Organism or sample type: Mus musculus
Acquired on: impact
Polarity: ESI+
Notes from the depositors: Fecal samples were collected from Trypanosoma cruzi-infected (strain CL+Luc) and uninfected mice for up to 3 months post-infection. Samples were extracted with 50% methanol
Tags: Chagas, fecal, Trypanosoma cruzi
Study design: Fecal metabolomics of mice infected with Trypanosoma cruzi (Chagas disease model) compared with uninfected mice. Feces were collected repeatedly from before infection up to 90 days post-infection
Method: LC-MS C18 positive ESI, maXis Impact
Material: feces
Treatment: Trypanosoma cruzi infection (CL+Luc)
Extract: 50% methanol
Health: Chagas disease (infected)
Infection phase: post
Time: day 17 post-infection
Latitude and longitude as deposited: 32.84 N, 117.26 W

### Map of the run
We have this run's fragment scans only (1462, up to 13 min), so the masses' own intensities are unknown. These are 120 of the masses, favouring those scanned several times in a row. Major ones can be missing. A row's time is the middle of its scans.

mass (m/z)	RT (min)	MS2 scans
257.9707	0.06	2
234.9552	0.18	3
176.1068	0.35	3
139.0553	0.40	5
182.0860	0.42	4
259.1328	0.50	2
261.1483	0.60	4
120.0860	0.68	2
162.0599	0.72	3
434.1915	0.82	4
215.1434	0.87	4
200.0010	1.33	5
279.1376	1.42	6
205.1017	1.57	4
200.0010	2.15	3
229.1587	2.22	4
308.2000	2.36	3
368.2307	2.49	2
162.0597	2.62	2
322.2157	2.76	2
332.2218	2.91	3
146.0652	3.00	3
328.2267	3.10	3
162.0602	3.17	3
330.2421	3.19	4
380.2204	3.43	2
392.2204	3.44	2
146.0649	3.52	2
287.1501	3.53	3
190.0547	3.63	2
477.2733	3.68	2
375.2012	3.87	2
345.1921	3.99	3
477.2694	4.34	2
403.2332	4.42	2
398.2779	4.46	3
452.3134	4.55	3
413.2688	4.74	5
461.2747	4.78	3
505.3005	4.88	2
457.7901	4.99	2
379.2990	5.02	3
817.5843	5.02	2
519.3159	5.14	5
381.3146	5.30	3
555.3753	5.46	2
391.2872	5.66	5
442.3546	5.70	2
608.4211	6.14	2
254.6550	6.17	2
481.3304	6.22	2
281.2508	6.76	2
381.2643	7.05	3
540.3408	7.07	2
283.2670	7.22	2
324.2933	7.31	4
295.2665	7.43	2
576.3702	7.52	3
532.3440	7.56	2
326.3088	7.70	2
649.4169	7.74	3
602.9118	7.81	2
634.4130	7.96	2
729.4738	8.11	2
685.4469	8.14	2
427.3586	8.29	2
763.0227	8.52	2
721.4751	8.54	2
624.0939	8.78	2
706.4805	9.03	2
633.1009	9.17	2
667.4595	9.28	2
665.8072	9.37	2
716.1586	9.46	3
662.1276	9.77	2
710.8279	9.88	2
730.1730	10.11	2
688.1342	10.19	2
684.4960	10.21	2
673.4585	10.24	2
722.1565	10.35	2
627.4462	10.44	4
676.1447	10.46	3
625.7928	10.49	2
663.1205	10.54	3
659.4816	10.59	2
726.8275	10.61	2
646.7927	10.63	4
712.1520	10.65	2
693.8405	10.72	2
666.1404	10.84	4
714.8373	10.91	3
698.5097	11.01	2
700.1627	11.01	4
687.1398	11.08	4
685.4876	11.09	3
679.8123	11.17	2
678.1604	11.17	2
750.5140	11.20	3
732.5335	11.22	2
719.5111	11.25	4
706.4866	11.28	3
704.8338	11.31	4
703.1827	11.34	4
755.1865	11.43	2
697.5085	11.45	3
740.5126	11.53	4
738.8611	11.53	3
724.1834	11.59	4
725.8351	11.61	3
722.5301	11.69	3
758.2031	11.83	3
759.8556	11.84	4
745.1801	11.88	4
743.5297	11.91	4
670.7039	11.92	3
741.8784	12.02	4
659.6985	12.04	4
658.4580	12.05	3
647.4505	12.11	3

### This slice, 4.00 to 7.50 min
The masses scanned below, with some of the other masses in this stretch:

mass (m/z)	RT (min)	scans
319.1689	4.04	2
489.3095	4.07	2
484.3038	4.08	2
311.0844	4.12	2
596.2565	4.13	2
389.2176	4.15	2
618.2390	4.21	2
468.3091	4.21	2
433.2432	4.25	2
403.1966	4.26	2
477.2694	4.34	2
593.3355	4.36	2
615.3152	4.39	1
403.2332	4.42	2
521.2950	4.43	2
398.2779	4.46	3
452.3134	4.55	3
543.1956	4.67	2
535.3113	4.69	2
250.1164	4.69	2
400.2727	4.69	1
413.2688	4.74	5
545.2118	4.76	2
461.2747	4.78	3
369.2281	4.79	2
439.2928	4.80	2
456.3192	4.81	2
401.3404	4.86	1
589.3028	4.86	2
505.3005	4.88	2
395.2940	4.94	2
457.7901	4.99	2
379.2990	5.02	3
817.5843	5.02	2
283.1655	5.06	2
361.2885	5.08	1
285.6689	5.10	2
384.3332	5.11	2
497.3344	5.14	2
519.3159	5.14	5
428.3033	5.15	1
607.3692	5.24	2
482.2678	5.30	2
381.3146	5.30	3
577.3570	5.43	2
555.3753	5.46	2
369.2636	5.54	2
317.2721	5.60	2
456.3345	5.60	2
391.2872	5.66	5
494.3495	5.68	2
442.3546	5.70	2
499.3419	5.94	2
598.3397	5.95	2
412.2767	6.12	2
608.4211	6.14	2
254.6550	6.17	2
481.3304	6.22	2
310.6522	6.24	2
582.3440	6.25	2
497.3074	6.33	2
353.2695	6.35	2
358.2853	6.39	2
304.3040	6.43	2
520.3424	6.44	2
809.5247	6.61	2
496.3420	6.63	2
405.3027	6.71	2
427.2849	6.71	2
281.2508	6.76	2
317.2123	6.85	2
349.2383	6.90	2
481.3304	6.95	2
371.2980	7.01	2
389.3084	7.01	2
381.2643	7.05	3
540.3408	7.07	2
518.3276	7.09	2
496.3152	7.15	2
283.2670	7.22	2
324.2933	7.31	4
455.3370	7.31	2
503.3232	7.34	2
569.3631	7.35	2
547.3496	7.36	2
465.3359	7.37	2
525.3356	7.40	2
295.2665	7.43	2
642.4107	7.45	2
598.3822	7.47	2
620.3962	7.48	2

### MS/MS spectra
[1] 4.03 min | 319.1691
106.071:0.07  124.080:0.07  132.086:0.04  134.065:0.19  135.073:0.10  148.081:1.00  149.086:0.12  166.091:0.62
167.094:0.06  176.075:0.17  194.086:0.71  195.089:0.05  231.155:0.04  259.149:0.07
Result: Tentative composition C17H23N2O4+. This scan alone may not settle the call. Much of the strong signal is not assigned to this ion.

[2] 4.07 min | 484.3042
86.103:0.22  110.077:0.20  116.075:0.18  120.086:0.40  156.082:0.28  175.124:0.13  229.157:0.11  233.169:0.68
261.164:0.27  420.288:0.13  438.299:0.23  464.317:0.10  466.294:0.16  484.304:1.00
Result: Precursor loses H2O to 466.294, CH2O2 to 438.299, CH2O2 + H2O to 420.288. Low-mass fragments fit 156.082 C11H10N+. Formula: undetermined. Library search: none.

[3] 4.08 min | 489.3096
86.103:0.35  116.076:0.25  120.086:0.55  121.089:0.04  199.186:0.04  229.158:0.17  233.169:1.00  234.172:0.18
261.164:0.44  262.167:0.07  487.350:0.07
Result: Ion C26H41N4O5+, likely [M+H]+ of C26H40N4O5; structure open. Much of the strong signal is not assigned to this ion.

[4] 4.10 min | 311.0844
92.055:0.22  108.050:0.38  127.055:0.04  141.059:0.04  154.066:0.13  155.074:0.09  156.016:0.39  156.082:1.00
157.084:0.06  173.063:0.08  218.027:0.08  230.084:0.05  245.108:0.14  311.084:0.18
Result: Likely Sulfadimethoxine, COc1cc(NS(=O)(=O)c2ccc(N)cc2)nc(OC)n1 (C12H14N4O4S, [M+H]+). Estimated probability 0.78. Likely class: Benzene and substituted derivatives.
Ranked candidates for C12H14N4O4S [M+H]+:
- 0.78 Sulfadimethoxine, COc1cc(NS(=O)(=O)c2ccc(N)cc2)nc(OC)n1
- 0.09 sulphamoprine, COc1cc(OC)nc(NS(=O)(=O)c2ccc(N)cc2)n1
- 0.05 Sulfadoxine, COc1ncnc(NS(=O)(=O)c2ccc(N)cc2)c1OC
- 0.08 other

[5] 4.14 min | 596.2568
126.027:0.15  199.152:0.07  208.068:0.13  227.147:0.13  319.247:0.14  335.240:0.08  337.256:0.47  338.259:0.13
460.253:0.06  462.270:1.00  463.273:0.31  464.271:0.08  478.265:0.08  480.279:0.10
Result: Tentatively 3-Sulfocholyltaurine, CC(CCC(=O)NCCS(=O)(=O)O)C1CCC2C3C(O)CC4CC(OS(=O)(=O)O)CCC4(C)C3CC(O)C12C or a related isomer (C26H45NO10S2, [M+H]+). Estimated probability 0.53. Likely class: Steroids and steroid derivatives.
Ranked candidates for C26H45NO10S2 [M+H]+:
- 0.40 3-Sulfocholyltaurine, CC(CCC(=O)NCCS(=O)(=O)O)C1CCC2C3C(O)CC4CC(OS(=O)(=O)O)CCC4(C)C3CC(O)C12C
- 0.13 CC(CCC(=O)NCCS(=O)(=O)O)C1CCC2C3C(OS(=O)(=O)O)CC4CC(O)CCC4(C)C3CC(O)C12C
- 0.06 CC(CCC(=O)NCCS(=O)(=O)O)C1CCC2C3C(OS(=O)(=O)O)C(O)C4CC(O)CCC4(C)C3CCC12C
- 0.41 other

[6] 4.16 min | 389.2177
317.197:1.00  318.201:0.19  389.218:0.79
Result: Tentative composition C17H34NaO8+. Estimated probability 0.80.
Ranked candidates for C17H34O8 [M+Na]+:
- 0.37 CCCCOCCOCCOCCOCCOCCOCCC(=O)O
- 0.63 other

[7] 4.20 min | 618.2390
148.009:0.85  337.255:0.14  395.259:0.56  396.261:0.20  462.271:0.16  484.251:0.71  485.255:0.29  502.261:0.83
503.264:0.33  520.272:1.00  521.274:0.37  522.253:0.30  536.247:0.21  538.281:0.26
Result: Elutes with scan 5, and together they fit one molecule, C26H45NO10S2, as [M+H]+ there and [M+Na]+ here. Tentatively 3-Sulfocholyltaurine, CC(CCC(=O)NCCS(=O)(=O)O)C1CCC2C3C(O)CC4CC(OS(=O)(=O)O)CCC4(C)C3CC(O)C12C or a related isomer (C26H45NO10S2, [M+Na]+). Estimated probability 0.51. Likely class: Steroids and steroid derivatives.
Ranked candidates for C26H45NO10S2 [M+Na]+:
- 0.13 3-Sulfocholyltaurine, CC(CCC(=O)NCCS(=O)(=O)O)C1CCC2C3C(O)CC4CC(OS(=O)(=O)O)CCC4(C)C3CC(O)C12C
- 0.09 CC(CCC(=O)NCCS(=O)(=O)O)C1CCC2C3C(OS(=O)(=O)O)CC4CC(O)CCC4(C)C3CC(O)C12C
- 0.07 CC(CCC(=O)NCCS(=O)(=O)O)C1CCC2C3C(OS(=O)(=O)O)C(O)C4CC(O)CCC4(C)C3CCC12C
- 0.71 other

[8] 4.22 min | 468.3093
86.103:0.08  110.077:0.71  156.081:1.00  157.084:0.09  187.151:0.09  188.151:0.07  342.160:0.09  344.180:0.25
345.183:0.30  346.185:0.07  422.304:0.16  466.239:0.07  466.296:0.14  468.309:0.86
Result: Precursor loses CH2O2 to 422.304. Tentative composition C24H42N3O6+.

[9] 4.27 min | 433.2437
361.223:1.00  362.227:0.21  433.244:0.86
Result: Ion C19H38NaO9+, likely [M+Na]+ of C19H38O9; structure open. Estimated probability 0.72.
Ranked candidates for C19H38O9 [M+Na]+:
- 0.23 CCCCOCCOCCOCCOCCOCCOCCOCCC(=O)O
- 0.77 other

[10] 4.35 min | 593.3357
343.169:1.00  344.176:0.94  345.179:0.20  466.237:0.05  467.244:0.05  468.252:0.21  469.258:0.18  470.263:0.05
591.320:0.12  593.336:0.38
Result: Ion C33H45N4O6+, likely [M+H]+ of C33H44N4O6; structure open. Estimated probability 0.88. Likely class: Tetrapyrroles and derivatives.
Ranked candidates for C33H44N4O6 [M+H]+:
- 0.12 CCC1=C(C)C(=O)NC1CC1=NC(=Cc2[nH]c(CC3NC(=O)C(CC)C3C)c(C)c2CCC(=O)O)C(CCC(=O)O)=C1C (in silico)
- 0.04 CCC=C(C)C(Cc1[nH]c(C=C2N=C(CC3NC(=O)C(C)=C3CC)C(C)=C2CCC(=O)O)c(CCC(=O)O)c1C)NC=O
- 0.84 other

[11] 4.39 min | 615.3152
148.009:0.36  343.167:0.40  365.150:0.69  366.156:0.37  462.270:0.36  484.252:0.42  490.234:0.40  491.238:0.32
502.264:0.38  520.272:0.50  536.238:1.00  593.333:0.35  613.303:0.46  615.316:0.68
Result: Appears at about the same time as scan 10, and together they fit one molecule, C33H44N4O6, as [M+H]+ there and [M+Na]+ here. Tentatively C=CC1=C(C)C(Cc2[nH]c(CC3=C(CCC(=O)O)C(C)C(=CC4NC(=O)C(C)C4CC)N3)c(CCC(=O)O)c2C)NC1=O (C33H44N4O6, [M+Na]+). Estimated probability 0.52.
Ranked candidates for C33H44N4O6 [M+Na]+:
- 0.52 C=CC1=C(C)C(Cc2[nH]c(CC3=C(CCC(=O)O)C(C)C(=CC4NC(=O)C(C)C4CC)N3)c(CCC(=O)O)c2C)NC1=O
- 0.48 other

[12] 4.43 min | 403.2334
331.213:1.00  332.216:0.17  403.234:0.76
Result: Ion C18H36NaO8+, likely [M+Na]+ of C18H36O8; structure open. Estimated probability 0.85.

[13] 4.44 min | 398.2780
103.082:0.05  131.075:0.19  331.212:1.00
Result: Appears at about the same time as scan 12, and the two masses fit one molecule, C18H36O8, as [M+Na]+ there and [M+NH4]+ here. That would make the ion C18H40NO8+.

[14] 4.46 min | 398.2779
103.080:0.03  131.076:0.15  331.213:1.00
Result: Comes out with scan 12, and the two masses fit one molecule, C18H36O8, as [M+Na]+ there and [M+NH4]+ here. That would make the ion C18H40NO8+.

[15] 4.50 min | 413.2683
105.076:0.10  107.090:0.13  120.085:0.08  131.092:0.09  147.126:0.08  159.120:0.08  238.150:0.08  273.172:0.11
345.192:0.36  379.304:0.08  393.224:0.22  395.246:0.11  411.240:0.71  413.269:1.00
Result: Low-mass fragments fit 147.126 C5H15N4O+. Formula: undetermined. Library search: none.

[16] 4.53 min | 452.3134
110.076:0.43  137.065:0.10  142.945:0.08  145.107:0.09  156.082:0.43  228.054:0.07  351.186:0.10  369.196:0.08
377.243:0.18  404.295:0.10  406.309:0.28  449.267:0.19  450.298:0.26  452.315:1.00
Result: Precursor loses CH2O2 to 406.309. Tentative composition C24H42N3O5+.

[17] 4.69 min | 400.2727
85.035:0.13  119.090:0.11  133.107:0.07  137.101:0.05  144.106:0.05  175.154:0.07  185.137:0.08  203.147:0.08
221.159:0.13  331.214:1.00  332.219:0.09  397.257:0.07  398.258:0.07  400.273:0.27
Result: Ion formula C21H38NO6+; adduct and structure open. Estimated probability 0.98.

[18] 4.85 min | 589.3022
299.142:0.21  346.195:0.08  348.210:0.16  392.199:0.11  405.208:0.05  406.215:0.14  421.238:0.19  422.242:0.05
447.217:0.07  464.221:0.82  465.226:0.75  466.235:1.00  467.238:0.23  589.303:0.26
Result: Ion C33H41N4O6+, likely [M+H]+ of C33H40N4O6; structure open. Estimated probability 0.87. Likely class: Tetrapyrroles and derivatives.
Ranked candidates for C33H40N4O6 [M+H]+:
- 0.13 CC=C1C(=CC2=NC(=Cc3[nH]c(CC4NC(=O)C(CC)=C4C)c(C)c3CCC(=O)O)C(CCC(=O)O)=C2C)NC(=O)C1C (in silico)
- 0.87 other

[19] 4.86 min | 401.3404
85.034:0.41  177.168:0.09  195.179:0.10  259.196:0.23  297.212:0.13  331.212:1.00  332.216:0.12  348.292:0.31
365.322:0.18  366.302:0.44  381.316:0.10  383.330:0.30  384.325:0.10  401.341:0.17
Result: Precursor loses H2O to 383.330, H2O + NH3 to 366.302, 2 H2O to 365.322. Ion formula C22H45N2O4+; adduct and structure open. This scan alone may not settle the call. Much of the strong signal is not assigned to this ion.

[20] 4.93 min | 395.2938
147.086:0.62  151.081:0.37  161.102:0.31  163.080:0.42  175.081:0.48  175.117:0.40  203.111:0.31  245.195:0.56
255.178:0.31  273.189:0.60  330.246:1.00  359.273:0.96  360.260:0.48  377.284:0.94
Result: Precursor loses H2O to 377.284, 2 H2O to 359.273. Tentative composition C22H39N2O4+. This scan alone may not settle the call. Much of the strong signal is not assigned to this ion.

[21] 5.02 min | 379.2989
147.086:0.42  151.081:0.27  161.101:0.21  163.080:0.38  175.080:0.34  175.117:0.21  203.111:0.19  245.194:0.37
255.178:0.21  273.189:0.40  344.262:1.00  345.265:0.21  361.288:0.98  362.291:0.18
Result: Precursor loses H2O to 361.288, H2O + NH3 to 344.262. Tentative composition C22H39N2O3+. This scan alone may not settle the call. Much of the strong signal is not assigned to this ion.

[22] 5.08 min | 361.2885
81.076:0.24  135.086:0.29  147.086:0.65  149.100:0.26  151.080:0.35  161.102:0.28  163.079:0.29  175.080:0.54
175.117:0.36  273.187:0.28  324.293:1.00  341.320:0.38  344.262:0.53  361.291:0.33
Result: Precursor loses NH3 to 344.262. Formula: undetermined. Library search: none.

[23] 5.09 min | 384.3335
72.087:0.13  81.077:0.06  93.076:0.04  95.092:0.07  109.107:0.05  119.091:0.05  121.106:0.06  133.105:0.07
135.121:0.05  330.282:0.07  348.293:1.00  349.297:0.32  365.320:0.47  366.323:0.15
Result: Formula: undetermined. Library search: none.

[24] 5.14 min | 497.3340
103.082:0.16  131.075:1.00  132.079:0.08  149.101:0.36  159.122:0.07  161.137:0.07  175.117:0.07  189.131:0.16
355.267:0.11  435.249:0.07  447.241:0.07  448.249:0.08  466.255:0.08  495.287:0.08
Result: Tentative composition C24H49O10+. This ion alone may not settle the call. Much of the strong signal is not assigned to this ion.

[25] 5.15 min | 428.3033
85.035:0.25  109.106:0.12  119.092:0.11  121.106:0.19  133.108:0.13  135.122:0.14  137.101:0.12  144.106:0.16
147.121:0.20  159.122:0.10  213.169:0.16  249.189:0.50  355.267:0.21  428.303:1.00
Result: Tentative composition C23H42NO6+. This scan alone may not settle the call.

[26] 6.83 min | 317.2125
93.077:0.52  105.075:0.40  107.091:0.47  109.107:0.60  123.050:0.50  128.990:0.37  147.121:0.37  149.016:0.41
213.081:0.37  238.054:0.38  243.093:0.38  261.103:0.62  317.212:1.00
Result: Ion formula C20H29O3+; adduct and structure open. This scan alone may not settle the call. Much of the strong signal is not assigned to this ion.

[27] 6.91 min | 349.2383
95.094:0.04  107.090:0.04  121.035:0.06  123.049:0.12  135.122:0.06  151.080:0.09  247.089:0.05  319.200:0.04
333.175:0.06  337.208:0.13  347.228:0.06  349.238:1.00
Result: Tentative composition C21H33O4+. This scan alone may not settle the call.

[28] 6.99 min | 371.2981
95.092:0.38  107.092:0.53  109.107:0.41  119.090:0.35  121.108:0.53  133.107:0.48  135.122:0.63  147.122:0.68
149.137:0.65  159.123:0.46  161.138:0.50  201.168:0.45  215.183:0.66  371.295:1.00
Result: Tentative composition C25H39O2+. This scan alone may not settle the call. Much of the strong signal is not assigned to this ion.

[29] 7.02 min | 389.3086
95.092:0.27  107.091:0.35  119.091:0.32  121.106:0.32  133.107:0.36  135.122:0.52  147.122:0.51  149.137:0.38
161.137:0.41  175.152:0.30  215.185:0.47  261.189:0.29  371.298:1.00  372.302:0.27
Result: Precursor loses H2O to 371.298. Ion formula C25H41O3+; adduct and structure open. This scan alone may not settle the call. Much of the strong signal is not assigned to this ion.

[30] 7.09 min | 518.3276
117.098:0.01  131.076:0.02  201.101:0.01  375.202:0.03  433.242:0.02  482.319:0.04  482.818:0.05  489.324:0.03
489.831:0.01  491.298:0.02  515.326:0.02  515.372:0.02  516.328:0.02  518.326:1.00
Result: Tentative composition C26H49NO7P+. This scan alone may not settle the call.

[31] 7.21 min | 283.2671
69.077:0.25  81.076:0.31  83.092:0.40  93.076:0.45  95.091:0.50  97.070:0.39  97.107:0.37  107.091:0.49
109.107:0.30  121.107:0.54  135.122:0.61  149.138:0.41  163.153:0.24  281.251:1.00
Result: Tentative composition C18H35O2+. Much of the strong signal is not assigned to this ion.

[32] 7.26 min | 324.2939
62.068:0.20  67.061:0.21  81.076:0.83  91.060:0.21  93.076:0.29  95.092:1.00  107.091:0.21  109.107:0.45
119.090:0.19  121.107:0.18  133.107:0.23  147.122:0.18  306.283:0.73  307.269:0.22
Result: Precursor loses NH3 to 307.269, H2O to 306.283. Tentative composition C20H38NO2+. This scan alone may not settle the call. Much of the strong signal is not assigned to this ion.

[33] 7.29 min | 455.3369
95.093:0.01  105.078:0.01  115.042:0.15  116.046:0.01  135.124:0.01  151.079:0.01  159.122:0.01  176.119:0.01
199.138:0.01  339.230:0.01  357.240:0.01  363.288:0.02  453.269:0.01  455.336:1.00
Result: Ion formula C24H48NaO6+; adduct and structure open. This scan alone may not settle the call.

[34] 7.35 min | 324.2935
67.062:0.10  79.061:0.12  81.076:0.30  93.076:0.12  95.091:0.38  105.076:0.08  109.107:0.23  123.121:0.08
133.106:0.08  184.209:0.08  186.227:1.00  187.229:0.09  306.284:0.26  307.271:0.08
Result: Precursor loses H2O to 306.284. Ion formula C20H38NO2+; adduct and structure open. Much of the strong signal is not assigned to this ion.

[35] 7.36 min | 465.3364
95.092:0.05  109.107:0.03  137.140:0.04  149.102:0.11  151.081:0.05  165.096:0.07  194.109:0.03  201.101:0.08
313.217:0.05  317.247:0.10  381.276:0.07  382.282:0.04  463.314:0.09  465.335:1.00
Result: Tentative composition C29H46NaO3+. This ion alone may not settle the call.

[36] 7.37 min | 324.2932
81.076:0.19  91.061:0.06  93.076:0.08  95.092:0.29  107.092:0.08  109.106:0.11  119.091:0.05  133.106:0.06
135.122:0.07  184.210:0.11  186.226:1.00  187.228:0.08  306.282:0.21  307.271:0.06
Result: Precursor loses H2O to 306.282. Ion formula C20H38NO2+; adduct and structure open. Much of the strong signal is not assigned to this ion.

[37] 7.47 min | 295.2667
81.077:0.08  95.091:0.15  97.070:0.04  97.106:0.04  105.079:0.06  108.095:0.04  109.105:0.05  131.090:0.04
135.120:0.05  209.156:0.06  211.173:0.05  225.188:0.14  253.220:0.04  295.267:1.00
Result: Precursor loses C3H6 to 253.220. Tentative composition C19H35O2+. This scan alone may not settle the call.

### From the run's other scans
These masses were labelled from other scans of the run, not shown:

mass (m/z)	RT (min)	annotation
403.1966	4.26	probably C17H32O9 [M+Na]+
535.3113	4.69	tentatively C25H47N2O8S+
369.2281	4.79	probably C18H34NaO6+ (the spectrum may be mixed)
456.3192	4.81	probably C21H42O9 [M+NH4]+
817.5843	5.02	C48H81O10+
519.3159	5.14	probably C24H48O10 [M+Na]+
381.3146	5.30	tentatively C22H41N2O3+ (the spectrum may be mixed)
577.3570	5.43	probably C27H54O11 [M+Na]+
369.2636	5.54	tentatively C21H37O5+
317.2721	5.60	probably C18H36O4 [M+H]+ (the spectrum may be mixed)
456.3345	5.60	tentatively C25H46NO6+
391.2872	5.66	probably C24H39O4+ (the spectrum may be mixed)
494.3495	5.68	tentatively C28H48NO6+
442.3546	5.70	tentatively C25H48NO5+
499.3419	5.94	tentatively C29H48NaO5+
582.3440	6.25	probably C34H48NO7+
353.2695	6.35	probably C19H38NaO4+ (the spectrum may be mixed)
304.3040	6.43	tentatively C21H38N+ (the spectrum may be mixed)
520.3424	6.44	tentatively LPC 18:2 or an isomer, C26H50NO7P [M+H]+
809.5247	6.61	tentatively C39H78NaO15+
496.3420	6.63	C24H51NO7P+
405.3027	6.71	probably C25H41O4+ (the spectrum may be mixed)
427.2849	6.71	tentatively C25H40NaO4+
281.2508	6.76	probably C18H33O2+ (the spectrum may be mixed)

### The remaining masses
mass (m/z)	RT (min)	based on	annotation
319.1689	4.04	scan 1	tentatively C17H23N2O4+ (the spectrum may be mixed)
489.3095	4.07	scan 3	probably C26H40N4O5 [M+H]+ (the spectrum may be mixed)
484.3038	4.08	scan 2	unlabelled
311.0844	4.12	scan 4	likely Sulfadimethoxine, C12H14N4O4S [M+H]+, often an added standard
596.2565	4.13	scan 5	tentatively 3-Sulfocholyltaurine or an isomer, C26H45NO10S2 [M+H]+
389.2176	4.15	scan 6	tentatively C17H34NaO8+, in a PEG-type series, so probably a contaminant
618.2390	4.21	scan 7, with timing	probably [M+Na]+ of the molecule that gives 596.2565 (tentatively 3-Sulfocholyltaurine or an isomer)
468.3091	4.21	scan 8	tentatively C24H42N3O6+
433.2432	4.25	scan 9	probably C19H38O9 [M+Na]+, in a PEG-type series, so probably a contaminant
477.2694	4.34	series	likely a PEG-type polymer or detergent, in a series with steps of C2H4O
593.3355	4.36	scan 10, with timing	probably [M+H]+ of the molecule that gives 615.3152 (C33H44N4O6)
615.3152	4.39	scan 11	tentatively C=CC1=C(C)C(Cc2[nH]c(CC3=C(CCC(=O)O)C(C)C(=CC4NC(=O)C(C)C4CC)N3)c(CCC(=O)O)c2C)NC1=O, C33H44N4O6 [M+Na]+
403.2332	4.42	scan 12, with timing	probably [M+Na]+ of the molecule that gives 398.2779 (C18H36O8)
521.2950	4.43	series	likely a PEG-type polymer or detergent, in a series with steps of C2H4O
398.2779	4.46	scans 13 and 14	probably C18H36O8 [M+NH4]+
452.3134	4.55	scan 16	tentatively C24H42N3O5+
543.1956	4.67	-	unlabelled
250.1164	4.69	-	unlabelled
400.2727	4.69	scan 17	C21H38NO6+
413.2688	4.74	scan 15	unlabelled
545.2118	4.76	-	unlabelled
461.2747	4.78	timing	probably [M+Na]+ of the molecule that gives 456.3192 (C21H42O9)
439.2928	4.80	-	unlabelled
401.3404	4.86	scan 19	probably C22H45N2O4+ (the spectrum may be mixed)
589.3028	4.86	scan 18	probably C33H40N4O6 [M+H]+
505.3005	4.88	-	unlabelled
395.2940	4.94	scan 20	tentatively C22H39N2O4+ (the spectrum may be mixed)
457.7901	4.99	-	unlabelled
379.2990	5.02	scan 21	tentatively C22H39N2O3+ (the spectrum may be mixed)
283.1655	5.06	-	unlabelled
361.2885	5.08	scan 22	unlabelled
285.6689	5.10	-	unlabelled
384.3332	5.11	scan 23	unlabelled
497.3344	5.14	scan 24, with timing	probably [M+H]+ of the molecule that gives 519.3159 (C24H48O10)
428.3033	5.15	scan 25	tentatively C23H42NO6+
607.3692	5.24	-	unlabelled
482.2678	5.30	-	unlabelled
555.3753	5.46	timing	probably [M+H]+ of the molecule that gives 577.3570 (C27H54O11)
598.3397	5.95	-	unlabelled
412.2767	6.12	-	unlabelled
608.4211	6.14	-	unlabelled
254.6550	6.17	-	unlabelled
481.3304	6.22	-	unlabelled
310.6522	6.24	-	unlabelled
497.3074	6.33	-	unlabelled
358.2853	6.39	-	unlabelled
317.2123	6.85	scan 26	probably C20H29O3+ (the spectrum may be mixed)
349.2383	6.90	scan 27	tentatively C21H33O4+
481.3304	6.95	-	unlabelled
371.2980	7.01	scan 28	tentatively C25H39O2+ (the spectrum may be mixed)
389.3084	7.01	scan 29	probably C25H41O3+ (the spectrum may be mixed)
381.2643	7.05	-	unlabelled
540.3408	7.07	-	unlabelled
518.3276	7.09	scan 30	tentatively C26H49NO7P+
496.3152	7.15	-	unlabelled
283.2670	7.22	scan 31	tentatively C18H35O2+ (the spectrum may be mixed)
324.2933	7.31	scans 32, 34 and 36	tentatively C20H38NO2+ (the spectrum may be mixed)
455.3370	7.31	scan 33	probably C24H48NaO6+
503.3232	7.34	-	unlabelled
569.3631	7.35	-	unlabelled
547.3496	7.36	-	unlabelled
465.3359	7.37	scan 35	tentatively C29H46NaO3+
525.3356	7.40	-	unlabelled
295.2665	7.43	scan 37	tentatively C19H35O2+
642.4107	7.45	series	likely a PEG-type polymer or detergent, in a series with steps of C2H4O
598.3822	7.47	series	likely a PEG-type polymer or detergent, in a series with steps of C2H4O
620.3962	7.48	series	likely a PEG-type polymer or detergent, in a series with steps of C2H4O

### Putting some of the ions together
- At 4.13 min, 2 masses probably come from one molecule, tentatively 3-Sulfocholyltaurine or an isomer (C26H45NO10S2): 596.2565 [M+H]+ and 618.2390 [M+Na]+.
- At 4.39 min, 2 masses probably come from one molecule, tentatively C=CC1=C(C)C(Cc2[nH]c(CC3=C(CCC(=O)O)C(C)C(=CC4NC(=O)C(C)C4CC)N3)c(CCC(=O)O)c2C)NC1=O (C33H44N4O6): 615.3152 [M+Na]+ and 593.3355 [M+H]+.
- At 4.46 min, 2 masses probably come from one molecule, C18H36O8: 398.2779 [M+NH4]+ and 403.2332 [M+Na]+.
- At 4.81 min, 2 masses probably come from one molecule, C21H42O9: 456.3192 [M+NH4]+ and 461.2747 [M+Na]+.
- At 5.14 min, 2 masses probably come from one molecule, C24H48O10: 519.3159 [M+Na]+ and 497.3344 [M+H]+.
- At 5.43 min, 2 masses probably come from one molecule, C27H54O11: 577.3570 [M+Na]+ and 555.3753 [M+H]+.